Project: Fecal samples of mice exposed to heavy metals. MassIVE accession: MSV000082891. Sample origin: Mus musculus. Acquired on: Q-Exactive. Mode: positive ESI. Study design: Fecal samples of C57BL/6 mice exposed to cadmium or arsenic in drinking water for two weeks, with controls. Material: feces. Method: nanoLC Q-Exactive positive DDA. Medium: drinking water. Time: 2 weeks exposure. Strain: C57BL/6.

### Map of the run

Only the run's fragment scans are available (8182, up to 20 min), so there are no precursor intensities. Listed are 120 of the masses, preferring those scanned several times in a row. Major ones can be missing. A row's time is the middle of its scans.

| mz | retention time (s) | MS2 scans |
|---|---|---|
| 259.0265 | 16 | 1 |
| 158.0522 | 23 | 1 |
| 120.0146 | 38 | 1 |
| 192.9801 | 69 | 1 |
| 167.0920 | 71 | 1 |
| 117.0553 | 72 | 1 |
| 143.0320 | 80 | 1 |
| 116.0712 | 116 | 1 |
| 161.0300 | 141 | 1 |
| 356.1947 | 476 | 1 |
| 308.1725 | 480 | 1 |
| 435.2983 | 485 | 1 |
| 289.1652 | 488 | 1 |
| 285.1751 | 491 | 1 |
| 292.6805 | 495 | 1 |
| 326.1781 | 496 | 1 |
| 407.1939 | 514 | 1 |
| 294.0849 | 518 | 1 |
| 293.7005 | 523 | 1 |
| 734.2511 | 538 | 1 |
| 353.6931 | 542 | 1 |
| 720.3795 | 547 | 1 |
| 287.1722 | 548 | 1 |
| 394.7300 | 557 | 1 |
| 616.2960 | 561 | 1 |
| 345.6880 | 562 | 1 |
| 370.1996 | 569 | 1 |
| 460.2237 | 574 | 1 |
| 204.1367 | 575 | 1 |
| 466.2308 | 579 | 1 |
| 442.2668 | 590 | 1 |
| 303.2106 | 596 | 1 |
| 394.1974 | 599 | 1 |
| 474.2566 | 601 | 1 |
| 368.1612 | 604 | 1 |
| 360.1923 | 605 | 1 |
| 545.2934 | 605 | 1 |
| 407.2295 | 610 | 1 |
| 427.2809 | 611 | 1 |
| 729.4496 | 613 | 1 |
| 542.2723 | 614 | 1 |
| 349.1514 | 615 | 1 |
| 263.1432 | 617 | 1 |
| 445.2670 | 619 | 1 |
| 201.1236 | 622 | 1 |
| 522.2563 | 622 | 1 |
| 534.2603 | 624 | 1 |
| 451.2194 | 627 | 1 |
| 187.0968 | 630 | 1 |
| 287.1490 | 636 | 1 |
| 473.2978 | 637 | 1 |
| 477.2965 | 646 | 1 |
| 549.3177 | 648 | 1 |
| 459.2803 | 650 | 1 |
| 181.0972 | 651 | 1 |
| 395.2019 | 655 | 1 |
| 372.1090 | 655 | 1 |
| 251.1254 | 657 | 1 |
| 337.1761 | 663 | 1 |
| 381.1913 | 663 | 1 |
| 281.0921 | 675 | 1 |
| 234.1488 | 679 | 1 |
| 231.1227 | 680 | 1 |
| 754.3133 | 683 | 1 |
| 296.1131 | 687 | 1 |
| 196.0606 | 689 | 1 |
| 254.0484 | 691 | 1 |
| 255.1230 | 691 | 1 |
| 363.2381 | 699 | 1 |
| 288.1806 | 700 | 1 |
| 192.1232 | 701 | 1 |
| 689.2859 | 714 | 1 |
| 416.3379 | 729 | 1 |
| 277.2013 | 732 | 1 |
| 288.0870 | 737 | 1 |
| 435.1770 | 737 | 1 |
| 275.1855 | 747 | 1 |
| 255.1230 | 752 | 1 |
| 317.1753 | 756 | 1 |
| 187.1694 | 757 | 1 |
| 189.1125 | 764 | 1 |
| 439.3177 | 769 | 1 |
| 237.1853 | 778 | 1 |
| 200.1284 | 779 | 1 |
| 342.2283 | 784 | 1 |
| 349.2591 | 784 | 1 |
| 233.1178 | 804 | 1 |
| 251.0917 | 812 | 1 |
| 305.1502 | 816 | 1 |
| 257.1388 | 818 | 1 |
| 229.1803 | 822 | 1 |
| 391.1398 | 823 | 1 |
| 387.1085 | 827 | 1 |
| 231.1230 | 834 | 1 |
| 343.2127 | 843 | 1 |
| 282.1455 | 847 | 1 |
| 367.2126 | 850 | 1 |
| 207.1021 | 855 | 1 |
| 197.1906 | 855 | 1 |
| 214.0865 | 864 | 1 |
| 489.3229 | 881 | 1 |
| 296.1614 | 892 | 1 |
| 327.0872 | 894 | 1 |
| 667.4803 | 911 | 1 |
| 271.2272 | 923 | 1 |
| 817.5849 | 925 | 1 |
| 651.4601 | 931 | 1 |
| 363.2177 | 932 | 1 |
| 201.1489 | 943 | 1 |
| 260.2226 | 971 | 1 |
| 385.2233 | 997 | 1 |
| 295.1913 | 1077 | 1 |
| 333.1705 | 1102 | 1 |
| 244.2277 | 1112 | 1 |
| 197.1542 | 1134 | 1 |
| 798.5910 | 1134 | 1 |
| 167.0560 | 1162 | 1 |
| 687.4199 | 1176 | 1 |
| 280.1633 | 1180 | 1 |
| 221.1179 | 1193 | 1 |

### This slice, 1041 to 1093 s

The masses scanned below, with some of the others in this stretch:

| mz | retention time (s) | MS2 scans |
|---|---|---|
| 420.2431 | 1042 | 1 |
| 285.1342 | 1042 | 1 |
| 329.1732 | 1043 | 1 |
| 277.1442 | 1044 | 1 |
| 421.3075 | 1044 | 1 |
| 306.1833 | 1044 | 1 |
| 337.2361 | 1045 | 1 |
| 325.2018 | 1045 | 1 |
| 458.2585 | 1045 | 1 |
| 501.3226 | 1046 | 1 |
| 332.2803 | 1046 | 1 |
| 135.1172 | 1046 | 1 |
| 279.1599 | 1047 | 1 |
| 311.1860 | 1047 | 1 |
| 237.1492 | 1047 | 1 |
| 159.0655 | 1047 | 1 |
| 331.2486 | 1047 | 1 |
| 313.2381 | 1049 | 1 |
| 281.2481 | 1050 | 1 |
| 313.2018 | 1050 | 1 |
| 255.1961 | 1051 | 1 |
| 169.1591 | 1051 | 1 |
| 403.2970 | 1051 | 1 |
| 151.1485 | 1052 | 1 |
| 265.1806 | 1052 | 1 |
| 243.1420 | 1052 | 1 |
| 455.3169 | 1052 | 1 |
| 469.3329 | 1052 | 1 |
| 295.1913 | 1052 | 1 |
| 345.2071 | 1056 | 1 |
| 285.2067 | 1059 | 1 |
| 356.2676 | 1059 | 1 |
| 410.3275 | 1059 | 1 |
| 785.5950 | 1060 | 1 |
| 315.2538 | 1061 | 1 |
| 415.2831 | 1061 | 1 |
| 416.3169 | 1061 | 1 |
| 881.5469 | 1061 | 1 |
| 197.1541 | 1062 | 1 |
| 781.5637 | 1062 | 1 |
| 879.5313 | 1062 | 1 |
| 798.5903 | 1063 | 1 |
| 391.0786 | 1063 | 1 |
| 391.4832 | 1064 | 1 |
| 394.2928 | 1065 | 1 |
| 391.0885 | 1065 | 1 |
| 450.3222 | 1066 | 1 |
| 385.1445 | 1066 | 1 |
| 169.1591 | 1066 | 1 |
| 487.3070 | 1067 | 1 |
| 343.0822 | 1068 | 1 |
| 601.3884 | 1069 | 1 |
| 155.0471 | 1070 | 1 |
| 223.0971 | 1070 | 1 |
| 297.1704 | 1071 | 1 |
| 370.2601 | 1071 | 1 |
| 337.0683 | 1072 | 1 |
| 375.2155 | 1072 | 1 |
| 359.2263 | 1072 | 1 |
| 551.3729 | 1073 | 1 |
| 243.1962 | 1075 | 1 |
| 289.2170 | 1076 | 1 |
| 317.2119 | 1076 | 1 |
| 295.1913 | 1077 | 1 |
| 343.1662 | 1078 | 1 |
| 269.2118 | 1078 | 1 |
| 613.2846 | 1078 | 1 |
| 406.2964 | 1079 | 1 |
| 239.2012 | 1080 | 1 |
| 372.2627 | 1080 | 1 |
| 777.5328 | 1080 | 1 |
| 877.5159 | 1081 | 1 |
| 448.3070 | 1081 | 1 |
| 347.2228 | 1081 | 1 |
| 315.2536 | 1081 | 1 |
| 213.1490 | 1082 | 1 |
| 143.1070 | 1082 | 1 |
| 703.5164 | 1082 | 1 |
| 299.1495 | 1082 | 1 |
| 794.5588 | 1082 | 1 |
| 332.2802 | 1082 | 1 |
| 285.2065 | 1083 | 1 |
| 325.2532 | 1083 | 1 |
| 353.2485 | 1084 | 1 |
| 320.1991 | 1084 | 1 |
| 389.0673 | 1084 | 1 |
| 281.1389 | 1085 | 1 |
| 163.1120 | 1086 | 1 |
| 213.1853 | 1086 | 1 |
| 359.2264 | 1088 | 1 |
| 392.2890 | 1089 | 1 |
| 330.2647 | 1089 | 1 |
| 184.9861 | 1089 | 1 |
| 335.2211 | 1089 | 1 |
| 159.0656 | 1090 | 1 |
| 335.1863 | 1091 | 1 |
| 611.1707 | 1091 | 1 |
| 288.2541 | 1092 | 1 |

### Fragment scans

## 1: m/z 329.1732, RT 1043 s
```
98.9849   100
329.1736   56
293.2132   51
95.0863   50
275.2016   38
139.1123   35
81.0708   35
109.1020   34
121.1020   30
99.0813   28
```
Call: Ion C18H26NaO4+, likely [M+Na]+ of C18H26O4; structure open. Another ion of the same compound would help confirm this. Confidence 0.91.
Peak assignments:
  329.1736 C18H26NaO4+ (precursor)
  139.1123 C9H15O+
  121.1020 C9H13+
  109.1020 C8H13+
  99.0813 C6H11O+
  95.0863 C7H11+
  81.0708 C6H9+

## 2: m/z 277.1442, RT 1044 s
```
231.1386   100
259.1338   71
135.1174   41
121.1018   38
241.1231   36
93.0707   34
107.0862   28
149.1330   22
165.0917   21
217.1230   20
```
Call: Ion formula C16H21O4+; adduct and structure open. Confidence 0.99.
Peak assignments:
  259.1338 C16H19O3+ (H2O lost)
  241.1231 C16H17O2+ (2 H2O lost)
  231.1386 C15H19O2+ (CH2O2 lost)
  217.1230 C14H17O2+ (C2H4O2 lost)
  165.0917 C10H13O2+
  149.1330 C11H17+
  135.1174 C10H15+
  121.1018 C9H13+
  107.0862 C8H11+
  93.0707 C7H9+
Possible structures (probability):
  CC1=C(C)C(=O)C(CCC2(C)CCC(=O)O2)=C(C)C1=O as [M+H]+: 11%
  CC(=CCC1=C(C)C(=O)C(C)=C(C)C1=O)CCC(=O)O as [M+H]+: 7%
  Tocopheronic acid, CC1=C(C)C(=O)C(CCC(C)(O)CCC(=O)O)=C(C)C1=O as [M+H-H2O]+: 6%
  not listed: 76%

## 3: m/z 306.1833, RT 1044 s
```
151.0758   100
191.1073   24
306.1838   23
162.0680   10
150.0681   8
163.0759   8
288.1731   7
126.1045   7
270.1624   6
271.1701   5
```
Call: Formula candidates: C16H24N3O3+, score 0.51. Top candidate: [M+H]+ of C16H23N3O3. If C16H24N3O3+: assigned product ions: 288.1731 C16H22N3O2+, 270.1624 C16H20N3O+, 191.1073 C12H15O2+, 163.0759 C10H11O2+, 151.0758 C9H11O2+.

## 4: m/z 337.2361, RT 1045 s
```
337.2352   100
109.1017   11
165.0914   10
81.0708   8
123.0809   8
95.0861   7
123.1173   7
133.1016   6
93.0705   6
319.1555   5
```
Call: Small ions: 133.1016 C10H13+, 123.1173 C9H15+, 123.0809 C8H11O+, 109.1017 C8H13+, 95.0861 C7H11+, 93.0705 C7H9+, 81.0708 C6H9+.

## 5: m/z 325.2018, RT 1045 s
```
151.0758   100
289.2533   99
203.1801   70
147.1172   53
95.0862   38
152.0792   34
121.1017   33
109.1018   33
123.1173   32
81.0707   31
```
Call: Ion formula C18H29O5+; adduct and structure open. This scan alone may not settle the call. Confidence 0.91.
Peak assignments:
  203.1801 C15H23+
  151.0758 C9H11O2+
  147.1172 C11H15+
  123.1173 C9H15+
  121.1017 C9H13+
  109.1018 C8H13+
  95.0862 C7H11+
  81.0707 C6H9+

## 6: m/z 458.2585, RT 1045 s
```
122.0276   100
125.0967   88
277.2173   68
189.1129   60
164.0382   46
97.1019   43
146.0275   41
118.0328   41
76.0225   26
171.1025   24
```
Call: Ion C23H40NO6S+, likely [M+H]+ of C23H39NO6S; structure open. Confidence 0.90. Class: Carboxylic acids and derivatives.
Peak assignments:
  277.2173 C18H29O2+
  189.1129 C9H17O4+
  171.1025 C9H15O3+
  164.0382 C5H10NO3S+
  146.0275 C5H8NO2S+
  125.0967 C8H13O+
  122.0276 C3H8NO2S+
  118.0328 C4H8NOS+
  97.1019 C7H13+
  76.0225 C2H6NS+
Possible structures for C23H39NO6S [M+H]+ (probability):
  CCCCCC=CC(CC(=O)CCCCCCCC(=O)O)SCC(NC(C)=O)C(=O)O (in silico): 13%
  not listed: 87%

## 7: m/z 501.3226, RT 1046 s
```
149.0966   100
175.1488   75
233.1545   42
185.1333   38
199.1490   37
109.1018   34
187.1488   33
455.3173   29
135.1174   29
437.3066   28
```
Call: Ion formula C30H45O6+; adduct and structure open. Confidence 1.00.
Peak assignments:
  455.3173 C29H43O4+ (CH2O2 lost)
  437.3066 C29H41O3+ (CH2O2 + H2O lost)
  233.1545 C15H21O2+
  199.1490 C15H19+
  187.1488 C14H19+
  185.1333 C14H17+
  175.1488 C13H19+
  149.0966 C10H13O+
  135.1174 C10H15+
  109.1018 C8H13+

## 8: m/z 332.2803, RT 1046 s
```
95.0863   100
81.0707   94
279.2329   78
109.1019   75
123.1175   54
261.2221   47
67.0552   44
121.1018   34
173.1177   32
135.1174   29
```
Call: Ion C18H38NO4+, likely [M+NH4]+ of C18H34O4; structure open. Confidence 0.98.
Peak assignments:
  279.2329 C18H31O2+ (2 H2O + NH3 lost)
  261.2221 C18H29O+
  173.1177 C9H17O3+
  135.1174 C10H15+
  123.1175 C9H15+
  121.1018 C9H13+
  109.1019 C8H13+
  95.0863 C7H11+
  81.0707 C6H9+
  67.0552 C5H7+

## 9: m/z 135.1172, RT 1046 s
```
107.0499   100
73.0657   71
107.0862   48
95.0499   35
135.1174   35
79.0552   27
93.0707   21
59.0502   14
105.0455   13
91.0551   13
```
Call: Ion formula C10H15+; adduct and structure open.

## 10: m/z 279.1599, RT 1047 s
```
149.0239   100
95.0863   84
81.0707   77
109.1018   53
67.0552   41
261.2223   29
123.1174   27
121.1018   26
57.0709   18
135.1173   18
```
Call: Ion C16H23O4+, likely [M+H]+ of C16H22O4; structure open. Confidence 0.99.
Peak assignments:
  149.0239 C8H5O3+
  135.1173 C10H15+
  123.1174 C9H15+
  121.1018 C9H13+
  109.1018 C8H13+
  95.0863 C7H11+
  81.0707 C6H9+
  67.0552 C5H7+
  57.0709 C4H9+

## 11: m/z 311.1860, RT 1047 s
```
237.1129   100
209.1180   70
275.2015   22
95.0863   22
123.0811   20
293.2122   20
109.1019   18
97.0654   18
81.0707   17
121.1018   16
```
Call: Ion C17H27O5+, likely [M+H]+ of C17H26O5; structure open. Confidence 0.84.
Peak assignments:
  237.1129 C13H17O4+ (C4H10O lost)
  209.1180 C12H17O3+
  123.0811 C8H11O+
  121.1018 C9H13+
  109.1019 C8H13+
  97.0654 C6H9O+
  95.0863 C7H11+
  81.0707 C6H9+

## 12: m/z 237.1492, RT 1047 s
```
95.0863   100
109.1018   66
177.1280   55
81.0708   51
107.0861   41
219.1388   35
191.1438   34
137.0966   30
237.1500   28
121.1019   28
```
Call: Ion formula C14H21O3+; adduct and structure open. Confidence 1.00.
Peak assignments:
  237.1500 C14H21O3+ (precursor)
  219.1388 C14H19O2+ (H2O lost)
  191.1438 C13H19O+ (CH2O2 lost)
  177.1280 C12H17O+ (C2H4O2 lost)
  137.0966 C9H13O+
  121.1019 C9H13+
  109.1018 C8H13+
  107.0861 C8H11+
  95.0863 C7H11+
  81.0708 C6H9+

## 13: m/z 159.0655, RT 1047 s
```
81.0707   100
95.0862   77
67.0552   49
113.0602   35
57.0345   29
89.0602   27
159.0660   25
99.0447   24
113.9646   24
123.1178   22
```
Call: Ion C7H11O4+, likely [M+H]+ of C7H10O4; structure open. Confidence 0.95.
Peak assignments:
  159.0660 C7H11O4+ (precursor)
  113.0602 C6H9O2+ (CH2O2 lost)
  99.0447 C5H7O2+ (C2H4O2 lost)
  89.0602 C4H9O2+ (C3H2O2 lost)
  81.0707 C6H9+ (CH2O4 lost)
  67.0552 C5H7+ (C2H4O4 lost)
  57.0345 C3H5O+

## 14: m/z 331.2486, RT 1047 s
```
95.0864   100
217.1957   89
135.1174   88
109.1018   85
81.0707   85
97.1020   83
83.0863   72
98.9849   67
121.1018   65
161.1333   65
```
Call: Ion C18H35O5+, likely [M+H]+ of C18H34O5; structure open. Confidence 0.99.
Peak assignments:
  217.1957 C16H25+
  161.1333 C12H17+
  135.1174 C10H15+
  121.1018 C9H13+
  109.1018 C8H13+
  97.1020 C7H13+
  95.0864 C7H11+
  83.0863 C6H11+
  81.0707 C6H9+

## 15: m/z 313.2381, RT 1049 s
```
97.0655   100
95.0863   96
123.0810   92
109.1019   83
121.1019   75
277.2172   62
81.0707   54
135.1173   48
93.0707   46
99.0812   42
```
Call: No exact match. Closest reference: FA 18:3;O ([M+H]+ 295.2268), shifted by +18.0106 (+H2O). 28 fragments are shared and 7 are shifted. Ion formula C18H33O4+. Probably water added: a hydrated form, or a less dehydrated ion of the same compound; the site is not known. The scaffold is a hypothesis.
Peak assignments:
  277.2172 C18H29O2+ (2 H2O lost)
  135.1173 C10H15+
  123.0810 C8H11O+
  121.1019 C9H13+
  109.1019 C8H13+
  99.0812 C6H11O+
  97.0655 C6H9O+
  95.0863 C7H11+
  93.0707 C7H9+
  81.0707 C6H9+

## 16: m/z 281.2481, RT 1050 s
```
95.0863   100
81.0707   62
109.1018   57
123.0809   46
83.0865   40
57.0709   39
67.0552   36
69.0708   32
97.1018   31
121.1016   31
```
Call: Ion formula C18H33O2+; adduct and structure open. Confidence 1.00.
Peak assignments:
  123.0809 C8H11O+
  121.1016 C9H13+
  109.1018 C8H13+
  97.1018 C7H13+
  95.0863 C7H11+
  83.0865 C6H11+
  81.0707 C6H9+
  69.0708 C5H9+
  67.0552 C5H7+
  57.0709 C4H9+

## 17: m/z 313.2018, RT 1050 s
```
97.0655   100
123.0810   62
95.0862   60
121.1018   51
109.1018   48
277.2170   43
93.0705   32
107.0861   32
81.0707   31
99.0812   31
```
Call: Ion formula C17H29O5+; adduct and structure open. Another ion of the same compound would help confirm this. Confidence 0.98.
Peak assignments:
  123.0810 C8H11O+
  121.1018 C9H13+
  109.1018 C8H13+
  107.0861 C8H11+
  99.0812 C6H11O+
  97.0655 C6H9O+
  95.0862 C7H11+
  93.0705 C7H9+
  81.0707 C6H9+

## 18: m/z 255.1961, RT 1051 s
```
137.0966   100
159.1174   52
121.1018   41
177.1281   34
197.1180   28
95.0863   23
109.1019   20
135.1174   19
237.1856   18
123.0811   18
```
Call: Ion formula C15H27O3+; adduct and structure open. Confidence 1.00.
Peak assignments:
  237.1856 C15H25O2+ (H2O lost)
  197.1180 C11H17O3+ (C4H10 lost)
  177.1281 C12H17O+
  159.1174 C12H15+
  137.0966 C9H13O+
  135.1174 C10H15+
  123.0811 C8H11O+
  121.1018 C9H13+
  109.1019 C8H13+
  95.0863 C7H11+

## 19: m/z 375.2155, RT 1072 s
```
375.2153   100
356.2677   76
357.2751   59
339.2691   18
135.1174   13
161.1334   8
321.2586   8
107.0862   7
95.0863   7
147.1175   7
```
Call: Ion formula probably C20H32NaO5+. Another ion of the same compound would help confirm this. Much of the strong signal is not assigned to this ion.

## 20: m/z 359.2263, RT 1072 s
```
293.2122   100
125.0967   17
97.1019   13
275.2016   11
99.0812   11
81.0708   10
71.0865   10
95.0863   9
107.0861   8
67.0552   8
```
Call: Formula candidates: C19H35O4S+, score 0.43. Small ions: 125.0967 C8H13O+, 107.0861 C8H11+, 99.0812 C6H11O+, 97.1019 C7H13+, 95.0863 C7H11+, 81.0708 C6H9+, 71.0865 C5H11+, 67.0552 C5H7+.

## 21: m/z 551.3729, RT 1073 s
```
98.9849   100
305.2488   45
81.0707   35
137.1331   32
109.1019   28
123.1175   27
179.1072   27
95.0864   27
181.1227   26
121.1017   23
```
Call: Small ions: 137.1331 C10H17+, 123.1175 C9H15+, 121.1017 C9H13+, 109.1019 C8H13+, 95.0864 C7H11+, 81.0707 C6H9+.

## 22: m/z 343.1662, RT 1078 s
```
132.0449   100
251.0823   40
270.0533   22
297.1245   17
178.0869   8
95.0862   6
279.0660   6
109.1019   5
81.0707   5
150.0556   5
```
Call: [M+H]+ of C19H22N2O4; a weak lead is CCOC(=O)Nc1ccccc1Cc1ccccc1NC(=O)OCC or something close to it. Confidence 0.52. Class: Benzene and substituted derivatives.
Peak assignments:
  297.1245 C17H17N2O3+ (C2H6O lost)
  178.0869 C10H12NO2+
  150.0556 C8H8NO2+
  132.0449 C8H6NO+
  109.1019 C8H13+
  95.0862 C7H11+
  81.0707 C6H9+
Possible structures for C19H22N2O4 [M+H]+ (probability):
  CCOC(=O)Nc1ccccc1Cc1ccccc1NC(=O)OCC: 32%
  CCOC(=O)Nc1ccc(Cc2ccc(NC(=O)OCC)cc2)cc1: 26%
  CCOC(=O)Nc1ccc(Cc2ccccc2NC(=O)OCC)cc1: 6%
  not listed: 36%

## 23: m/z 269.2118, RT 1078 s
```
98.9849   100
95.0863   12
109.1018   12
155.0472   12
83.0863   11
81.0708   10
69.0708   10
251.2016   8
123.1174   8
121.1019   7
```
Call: Ion formula C16H29O3+; adduct and structure open. Much of the strong signal is not assigned to this ion.

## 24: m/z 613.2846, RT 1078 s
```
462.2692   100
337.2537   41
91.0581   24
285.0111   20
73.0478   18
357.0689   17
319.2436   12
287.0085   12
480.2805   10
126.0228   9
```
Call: [M+NH4]+ of C26H45NO10S2; a weak lead is 3-Sulfocholyltaurine, CC(CCC(=O)NCCS(=O)(=O)O)C1CCC2C3C(O)CC4CC(OS(=O)(=O)O)CCC4(C)C3CC(O)C12C or something close to it. Confidence 0.52.
Peak assignments:
  357.0689 C12H21O8S2+
  287.0085 C7H11O10S+
  285.0111 C8H13O7S2+
  126.0228 C2H8NO3S+
  91.0581 C4H11S+
Possible structures for C26H45NO10S2 [M+NH4]+ (probability):
  3-Sulfocholyltaurine, CC(CCC(=O)NCCS(=O)(=O)O)C1CCC2C3C(O)CC4CC(OS(=O)(=O)O)CCC4(C)C3CC(O)C12C: 12%
  not listed: 88%

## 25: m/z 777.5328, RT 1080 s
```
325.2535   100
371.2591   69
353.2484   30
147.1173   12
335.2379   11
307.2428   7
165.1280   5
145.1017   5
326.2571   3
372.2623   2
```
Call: Ion formula probably C48H73O8+. Confidence 0.90.
Peak assignments:
  371.2591 C24H35O3+
  353.2484 C24H33O2+
  335.2379 C24H31O+
  325.2535 C23H33O+
  307.2428 C23H31+
  165.1280 C11H17O+
  147.1173 C11H15+
  145.1017 C11H13+

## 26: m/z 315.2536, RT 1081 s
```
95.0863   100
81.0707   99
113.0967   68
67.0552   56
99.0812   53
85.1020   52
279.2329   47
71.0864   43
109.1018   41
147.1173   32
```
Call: Ion C18H35O4+, likely [M+H]+ of C18H34O4; structure open. Confidence 0.93.
Peak assignments:
  279.2329 C18H31O2+ (2 H2O lost)
  147.1173 C11H15+
  113.0967 C7H13O+
  109.1018 C8H13+
  99.0812 C6H11O+
  95.0863 C7H11+
  85.1020 C6H13+
  81.0707 C6H9+
  71.0864 C5H11+
  67.0552 C5H7+

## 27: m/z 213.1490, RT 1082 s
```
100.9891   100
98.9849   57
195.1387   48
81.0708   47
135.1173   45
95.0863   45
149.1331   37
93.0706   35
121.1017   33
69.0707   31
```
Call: Ion C12H21O3+, likely [M+H]+ of C12H20O3; structure open. Confidence 0.76.
Peak assignments:
  195.1387 C12H19O2+ (H2O lost)
  149.1331 C11H17+ (CH2O2 + H2O lost)
  135.1173 C10H15+ (C2H6O3 lost)
  121.1017 C9H13+ (C3H8O3 lost)
  95.0863 C7H11+
  93.0706 C7H9+
  81.0708 C6H9+
  69.0707 C5H9+

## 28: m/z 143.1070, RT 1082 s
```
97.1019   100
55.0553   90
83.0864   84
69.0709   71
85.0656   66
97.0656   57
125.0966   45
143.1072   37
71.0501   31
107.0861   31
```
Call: Ion C8H15O2+, likely [M+H]+ of C8H14O2; structure open. Confidence 0.84.
Peak assignments:
  143.1072 C8H15O2+ (precursor)
  125.0966 C8H13O+ (H2O lost)
  107.0861 C8H11+ (2 H2O lost)
  97.1019 C7H13+ (CH2O2 lost)
  97.0656 C6H9O+ (C2H6O lost)
  85.0656 C5H9O+ (C3H6O lost)
  83.0864 C6H11+ (C2H4O2 lost)
  71.0501 C4H7O+ (C4H8O lost)
  69.0709 C5H9+ (C3H6O2 lost)
  55.0553 C4H7+ (C4H8O2 lost)

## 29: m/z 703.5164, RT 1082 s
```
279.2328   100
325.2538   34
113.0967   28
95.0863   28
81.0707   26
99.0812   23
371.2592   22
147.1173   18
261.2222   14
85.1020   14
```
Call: Formula candidates: C42H71O8+, score 0.83. Top candidate: [M+H]+ of C42H70O8. If C42H71O8+: fragment formulas: 371.2592 C24H35O3+, 325.2538 C23H33O+, 279.2328 C18H31O2+, 261.2222 C18H29O+, 147.1173 C11H15+, 113.0967 C7H13O+, 99.0812 C6H11O+, 95.0863 C7H11+, 85.1020 C6H13+, 81.0707 C6H9+.

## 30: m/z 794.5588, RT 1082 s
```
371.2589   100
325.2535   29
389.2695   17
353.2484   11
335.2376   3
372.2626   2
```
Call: Tentatively 3,12-Diketocholanic acid, CC(CCC(=O)O)C1CCC2C3CCC4CC(=O)CCC4(C)C3CC(=O)C12C (C24H36O4, [2M+NH4]+). Another ion of the same compound would help confirm this. Confidence 0.63.
Peak assignments:
  389.2695 C24H37O4+
  371.2589 C24H35O3+
  353.2484 C24H33O2+
  325.2535 C23H33O+

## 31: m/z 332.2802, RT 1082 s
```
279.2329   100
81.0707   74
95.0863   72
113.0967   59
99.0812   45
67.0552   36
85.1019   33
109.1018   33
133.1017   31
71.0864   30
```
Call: Elutes with scan 26, and together they fit one molecule, C18H34O4, as [M+H]+ there and [M+NH4]+ here. So this ion is probably C18H38NO4+.
Peak assignments:
  279.2329 C18H31O2+ (2 H2O + NH3 lost)
  133.1017 C10H13+
  113.0967 C7H13O+
  109.1018 C8H13+
  99.0812 C6H11O+
  95.0863 C7H11+
  85.1019 C6H13+
  81.0707 C6H9+
  71.0864 C5H11+
  67.0552 C5H7+

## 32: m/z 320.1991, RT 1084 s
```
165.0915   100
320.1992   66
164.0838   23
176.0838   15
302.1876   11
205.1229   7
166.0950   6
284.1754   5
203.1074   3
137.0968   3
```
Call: Formula candidates: C15H31NO4P+, score 0.56; C17H26N3O3+, score 0.41. Top candidate: [M+H]+ of C15H30NO4P.

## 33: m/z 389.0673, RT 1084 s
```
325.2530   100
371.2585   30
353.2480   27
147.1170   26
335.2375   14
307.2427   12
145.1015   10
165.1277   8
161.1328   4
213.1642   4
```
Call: Small ions: 147.1170 C11H15+, 145.1015 C11H13+.

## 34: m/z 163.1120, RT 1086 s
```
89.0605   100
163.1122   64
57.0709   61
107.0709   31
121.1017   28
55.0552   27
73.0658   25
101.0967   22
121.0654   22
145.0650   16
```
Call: Ion formula C11H15O+; adduct and structure open. Confidence 0.97.
Peak assignments:
  163.1122 C11H15O+ (precursor)
  121.1017 C9H13+ (C2H2O lost)
  121.0654 C8H9O+ (C3H6 lost)
  73.0658 C4H9O+ (C7H6 lost)
  57.0709 C4H9+
  55.0552 C4H7+

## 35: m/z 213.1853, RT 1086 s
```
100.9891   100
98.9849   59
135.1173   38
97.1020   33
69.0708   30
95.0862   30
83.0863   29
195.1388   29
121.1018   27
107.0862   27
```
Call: Ion C13H25O2+, likely [M+H]+ of C13H24O2; structure open. Confidence 0.83.
Peak assignments:
  135.1173 C10H15+
  107.0862 C8H11+
  97.1020 C7H13+
  95.0862 C7H11+
  83.0863 C6H11+
  69.0708 C5H9+

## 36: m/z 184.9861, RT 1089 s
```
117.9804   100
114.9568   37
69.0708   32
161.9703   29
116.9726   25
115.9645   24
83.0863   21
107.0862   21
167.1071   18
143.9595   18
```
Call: Unknown.

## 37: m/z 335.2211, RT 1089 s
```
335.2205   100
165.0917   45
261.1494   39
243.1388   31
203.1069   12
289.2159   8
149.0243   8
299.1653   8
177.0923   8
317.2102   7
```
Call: Formula candidates: C20H31O4+, score 0.72. Top candidate: [M+H]+ of C20H30O4. If C20H31O4+: fragment formulas: 261.1494 C16H21O3+, 203.1069 C13H15O2+, 177.0923 C11H13O2+, 165.0917 C10H13O2+, 149.0243 C8H5O3+. Losses from the precursor: CH2O2 to 289.2159.

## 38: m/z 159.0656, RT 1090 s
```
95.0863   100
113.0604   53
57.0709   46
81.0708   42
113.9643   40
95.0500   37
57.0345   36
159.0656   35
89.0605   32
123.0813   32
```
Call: Ion formula C7H11O4+; adduct and structure open. Confidence 0.99.
Peak assignments:
  159.0656 C7H11O4+ (precursor)
  113.0604 C6H9O2+ (CH2O2 lost)
  95.0500 C6H7O+ (CH2O2 + H2O lost)
  89.0605 C4H9O2+ (C3H2O2 lost)
  81.0708 C6H9+ (CH2O4 lost)
  57.0709 C4H9+
  57.0345 C3H5O+

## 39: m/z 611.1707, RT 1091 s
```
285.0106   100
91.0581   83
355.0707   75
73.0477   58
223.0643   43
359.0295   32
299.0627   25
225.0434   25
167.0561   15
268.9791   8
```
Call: Reads as siloxane background ion. Confidence 0.95.

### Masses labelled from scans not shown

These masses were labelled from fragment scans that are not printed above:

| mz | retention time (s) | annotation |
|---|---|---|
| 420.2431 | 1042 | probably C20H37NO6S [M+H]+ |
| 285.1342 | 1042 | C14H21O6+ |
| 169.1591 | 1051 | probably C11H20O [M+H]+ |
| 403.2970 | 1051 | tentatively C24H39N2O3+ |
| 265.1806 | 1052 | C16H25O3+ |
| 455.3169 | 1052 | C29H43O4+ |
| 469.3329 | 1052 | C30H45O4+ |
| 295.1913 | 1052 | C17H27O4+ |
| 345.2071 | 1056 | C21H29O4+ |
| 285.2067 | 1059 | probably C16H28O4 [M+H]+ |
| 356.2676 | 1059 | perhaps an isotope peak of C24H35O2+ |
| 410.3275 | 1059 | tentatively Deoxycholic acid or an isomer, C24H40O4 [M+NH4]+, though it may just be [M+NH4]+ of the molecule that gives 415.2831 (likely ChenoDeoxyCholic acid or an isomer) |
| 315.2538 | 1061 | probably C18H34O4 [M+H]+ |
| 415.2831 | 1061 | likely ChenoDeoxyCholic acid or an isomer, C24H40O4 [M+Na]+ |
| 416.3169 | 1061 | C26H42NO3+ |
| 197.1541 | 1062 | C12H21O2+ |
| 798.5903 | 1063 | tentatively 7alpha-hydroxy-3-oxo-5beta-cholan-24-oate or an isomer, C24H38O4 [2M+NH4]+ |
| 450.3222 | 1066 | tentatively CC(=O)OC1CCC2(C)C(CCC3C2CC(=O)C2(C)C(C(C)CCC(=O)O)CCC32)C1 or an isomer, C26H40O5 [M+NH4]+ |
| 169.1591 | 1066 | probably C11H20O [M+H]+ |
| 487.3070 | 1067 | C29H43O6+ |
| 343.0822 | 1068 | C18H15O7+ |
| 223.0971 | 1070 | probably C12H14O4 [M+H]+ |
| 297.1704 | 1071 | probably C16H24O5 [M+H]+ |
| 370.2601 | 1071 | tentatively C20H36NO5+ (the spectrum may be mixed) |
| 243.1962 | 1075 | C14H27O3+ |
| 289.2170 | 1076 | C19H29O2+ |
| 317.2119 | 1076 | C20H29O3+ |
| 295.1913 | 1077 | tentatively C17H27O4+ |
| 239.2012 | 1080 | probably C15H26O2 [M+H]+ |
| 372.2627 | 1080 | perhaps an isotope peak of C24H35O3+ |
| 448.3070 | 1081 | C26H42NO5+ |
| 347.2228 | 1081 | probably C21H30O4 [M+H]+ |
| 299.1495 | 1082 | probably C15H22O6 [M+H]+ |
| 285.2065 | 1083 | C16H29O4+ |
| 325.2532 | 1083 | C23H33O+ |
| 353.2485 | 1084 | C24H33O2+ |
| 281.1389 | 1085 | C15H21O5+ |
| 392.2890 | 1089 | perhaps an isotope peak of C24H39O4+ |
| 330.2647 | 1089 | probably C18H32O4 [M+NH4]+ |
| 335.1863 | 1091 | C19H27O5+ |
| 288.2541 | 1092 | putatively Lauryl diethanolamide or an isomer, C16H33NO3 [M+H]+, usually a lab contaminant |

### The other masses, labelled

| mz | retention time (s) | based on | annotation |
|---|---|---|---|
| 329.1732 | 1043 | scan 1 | probably C18H26O4 [M+Na]+ |
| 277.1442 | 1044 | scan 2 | C16H21O4+ |
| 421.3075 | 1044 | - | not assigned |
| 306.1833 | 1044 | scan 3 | not assigned |
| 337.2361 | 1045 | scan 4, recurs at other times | not assigned (perhaps background, or a peak's tail) |
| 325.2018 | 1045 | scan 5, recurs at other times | probably C18H29O5+ (perhaps background, or a peak's tail) |
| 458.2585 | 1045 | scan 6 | probably C23H39NO6S [M+H]+ |
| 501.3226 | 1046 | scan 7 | C30H45O6+ |
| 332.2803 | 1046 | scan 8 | probably C18H34O4 [M+NH4]+ |
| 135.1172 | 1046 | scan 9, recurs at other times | probably C10H15+ (perhaps background, or a peak's tail) |
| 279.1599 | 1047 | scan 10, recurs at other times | probably C16H22O4 [M+H]+ (perhaps background, or a peak's tail) |
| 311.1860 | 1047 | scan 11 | probably C17H26O5 [M+H]+ |
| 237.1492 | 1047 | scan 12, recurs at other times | C14H21O3+ (perhaps background, or a peak's tail) |
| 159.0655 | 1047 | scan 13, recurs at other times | probably C7H10O4 [M+H]+ (perhaps background, or a peak's tail) |
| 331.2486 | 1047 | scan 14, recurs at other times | probably C18H34O5 [M+H]+ (perhaps background, or a peak's tail) |
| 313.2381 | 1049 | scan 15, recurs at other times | C18H33O4+ (perhaps background, or a peak's tail) |
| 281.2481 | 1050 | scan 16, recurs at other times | C18H33O2+ (perhaps background, or a peak's tail) |
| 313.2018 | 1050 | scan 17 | probably C17H29O5+ |
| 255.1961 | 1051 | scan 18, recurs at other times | C15H27O3+ (perhaps background, or a peak's tail) |
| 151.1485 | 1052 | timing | probably [M+H-H2O]+ of the molecule that gives 169.1591 (C11H20O) |
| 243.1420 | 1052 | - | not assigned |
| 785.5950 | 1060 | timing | probably [2M+H]+ of the molecule that gives 415.2831 (likely ChenoDeoxyCholic acid or an isomer) |
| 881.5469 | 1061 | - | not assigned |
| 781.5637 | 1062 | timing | probably [2M+H]+ of the molecule that gives 798.5903 (tentatively 7alpha-hydroxy-3-oxo-5beta-cholan-24-oate or an isomer) |
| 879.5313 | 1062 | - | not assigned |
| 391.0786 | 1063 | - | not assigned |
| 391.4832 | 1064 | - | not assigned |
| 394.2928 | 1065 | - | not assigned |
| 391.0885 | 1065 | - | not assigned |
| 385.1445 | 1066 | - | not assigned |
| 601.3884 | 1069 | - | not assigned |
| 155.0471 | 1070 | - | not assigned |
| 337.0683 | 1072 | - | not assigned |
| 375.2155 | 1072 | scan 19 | tentatively C20H32NaO5+ (the spectrum may be mixed) |
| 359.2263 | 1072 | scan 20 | not assigned |
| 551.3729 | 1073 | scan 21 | not assigned |
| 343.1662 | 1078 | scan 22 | tentatively CCOC(=O)Nc1ccccc1Cc1ccccc1NC(=O)OCC or an isomer, C19H22N2O4 [M+H]+, usually a lab contaminant |
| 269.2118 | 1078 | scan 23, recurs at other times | probably C16H29O3+ (the spectrum may be mixed) (perhaps background, or a peak's tail) |
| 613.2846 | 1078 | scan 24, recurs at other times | tentatively 3-Sulfocholyltaurine or an isomer, C26H45NO10S2 [M+NH4]+ (perhaps background, or a peak's tail) |
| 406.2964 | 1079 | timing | probably [M+NH4]+ of the molecule that gives 794.5588 (tentatively 3,12-Diketocholanic acid) |
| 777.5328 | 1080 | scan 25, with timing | probably [2M+H]+ of the molecule that gives 794.5588 (tentatively 3,12-Diketocholanic acid) |
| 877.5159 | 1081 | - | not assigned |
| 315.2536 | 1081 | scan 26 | probably C18H34O4 [M+H]+ |
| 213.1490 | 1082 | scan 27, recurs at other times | probably C12H20O3 [M+H]+ (perhaps background, or a peak's tail) |
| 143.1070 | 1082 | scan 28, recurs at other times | probably C8H14O2 [M+H]+ (perhaps background, or a peak's tail) |
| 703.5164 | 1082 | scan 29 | not assigned |
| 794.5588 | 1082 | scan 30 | tentatively 3,12-Diketocholanic acid, C24H36O4 [2M+NH4]+ |
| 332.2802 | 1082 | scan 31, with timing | probably [M+NH4]+ of the molecule that gives 315.2536 (C18H34O4) |
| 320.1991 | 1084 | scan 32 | not assigned |
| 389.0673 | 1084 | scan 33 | not assigned |
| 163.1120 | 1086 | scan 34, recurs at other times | C11H15O+ (perhaps background, or a peak's tail) |
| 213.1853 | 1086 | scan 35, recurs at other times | probably C13H24O2 [M+H]+ (perhaps background, or a peak's tail) |
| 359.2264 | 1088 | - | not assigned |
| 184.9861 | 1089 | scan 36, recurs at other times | not assigned (perhaps background, or a peak's tail) |
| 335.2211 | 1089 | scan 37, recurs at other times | not assigned (perhaps background, or a peak's tail) |
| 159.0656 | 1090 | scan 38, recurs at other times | C7H11O4+ (perhaps background, or a peak's tail) |
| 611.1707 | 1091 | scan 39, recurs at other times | probably a siloxane background ion (perhaps background, or a peak's tail) |

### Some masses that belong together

- At 1051 s, 2 masses probably come from one molecule, C11H20O: 169.1591 [M+H]+ and 151.1485 [M+H-H2O]+.
- At 1061 s, 2 masses probably come from one molecule, likely ChenoDeoxyCholic acid or an isomer (C24H40O4): 415.2831 [M+Na]+ and 785.5950 [2M+H]+.
- At 1063 s, 2 masses probably come from one molecule, tentatively 7alpha-hydroxy-3-oxo-5beta-cholan-24-oate or an isomer (C24H38O4): 798.5903 [2M+NH4]+ and 781.5637 [2M+H]+.
- At 1081 s, 2 masses probably come from one molecule, C18H34O4: 315.2536 [M+H]+ and 332.2802 [M+NH4]+.
- At 1082 s, 3 masses probably come from one molecule, tentatively 3,12-Diketocholanic acid (C24H36O4): 794.5588 [2M+NH4]+, 406.2964 [M+NH4]+ and 777.5328 [2M+H]+.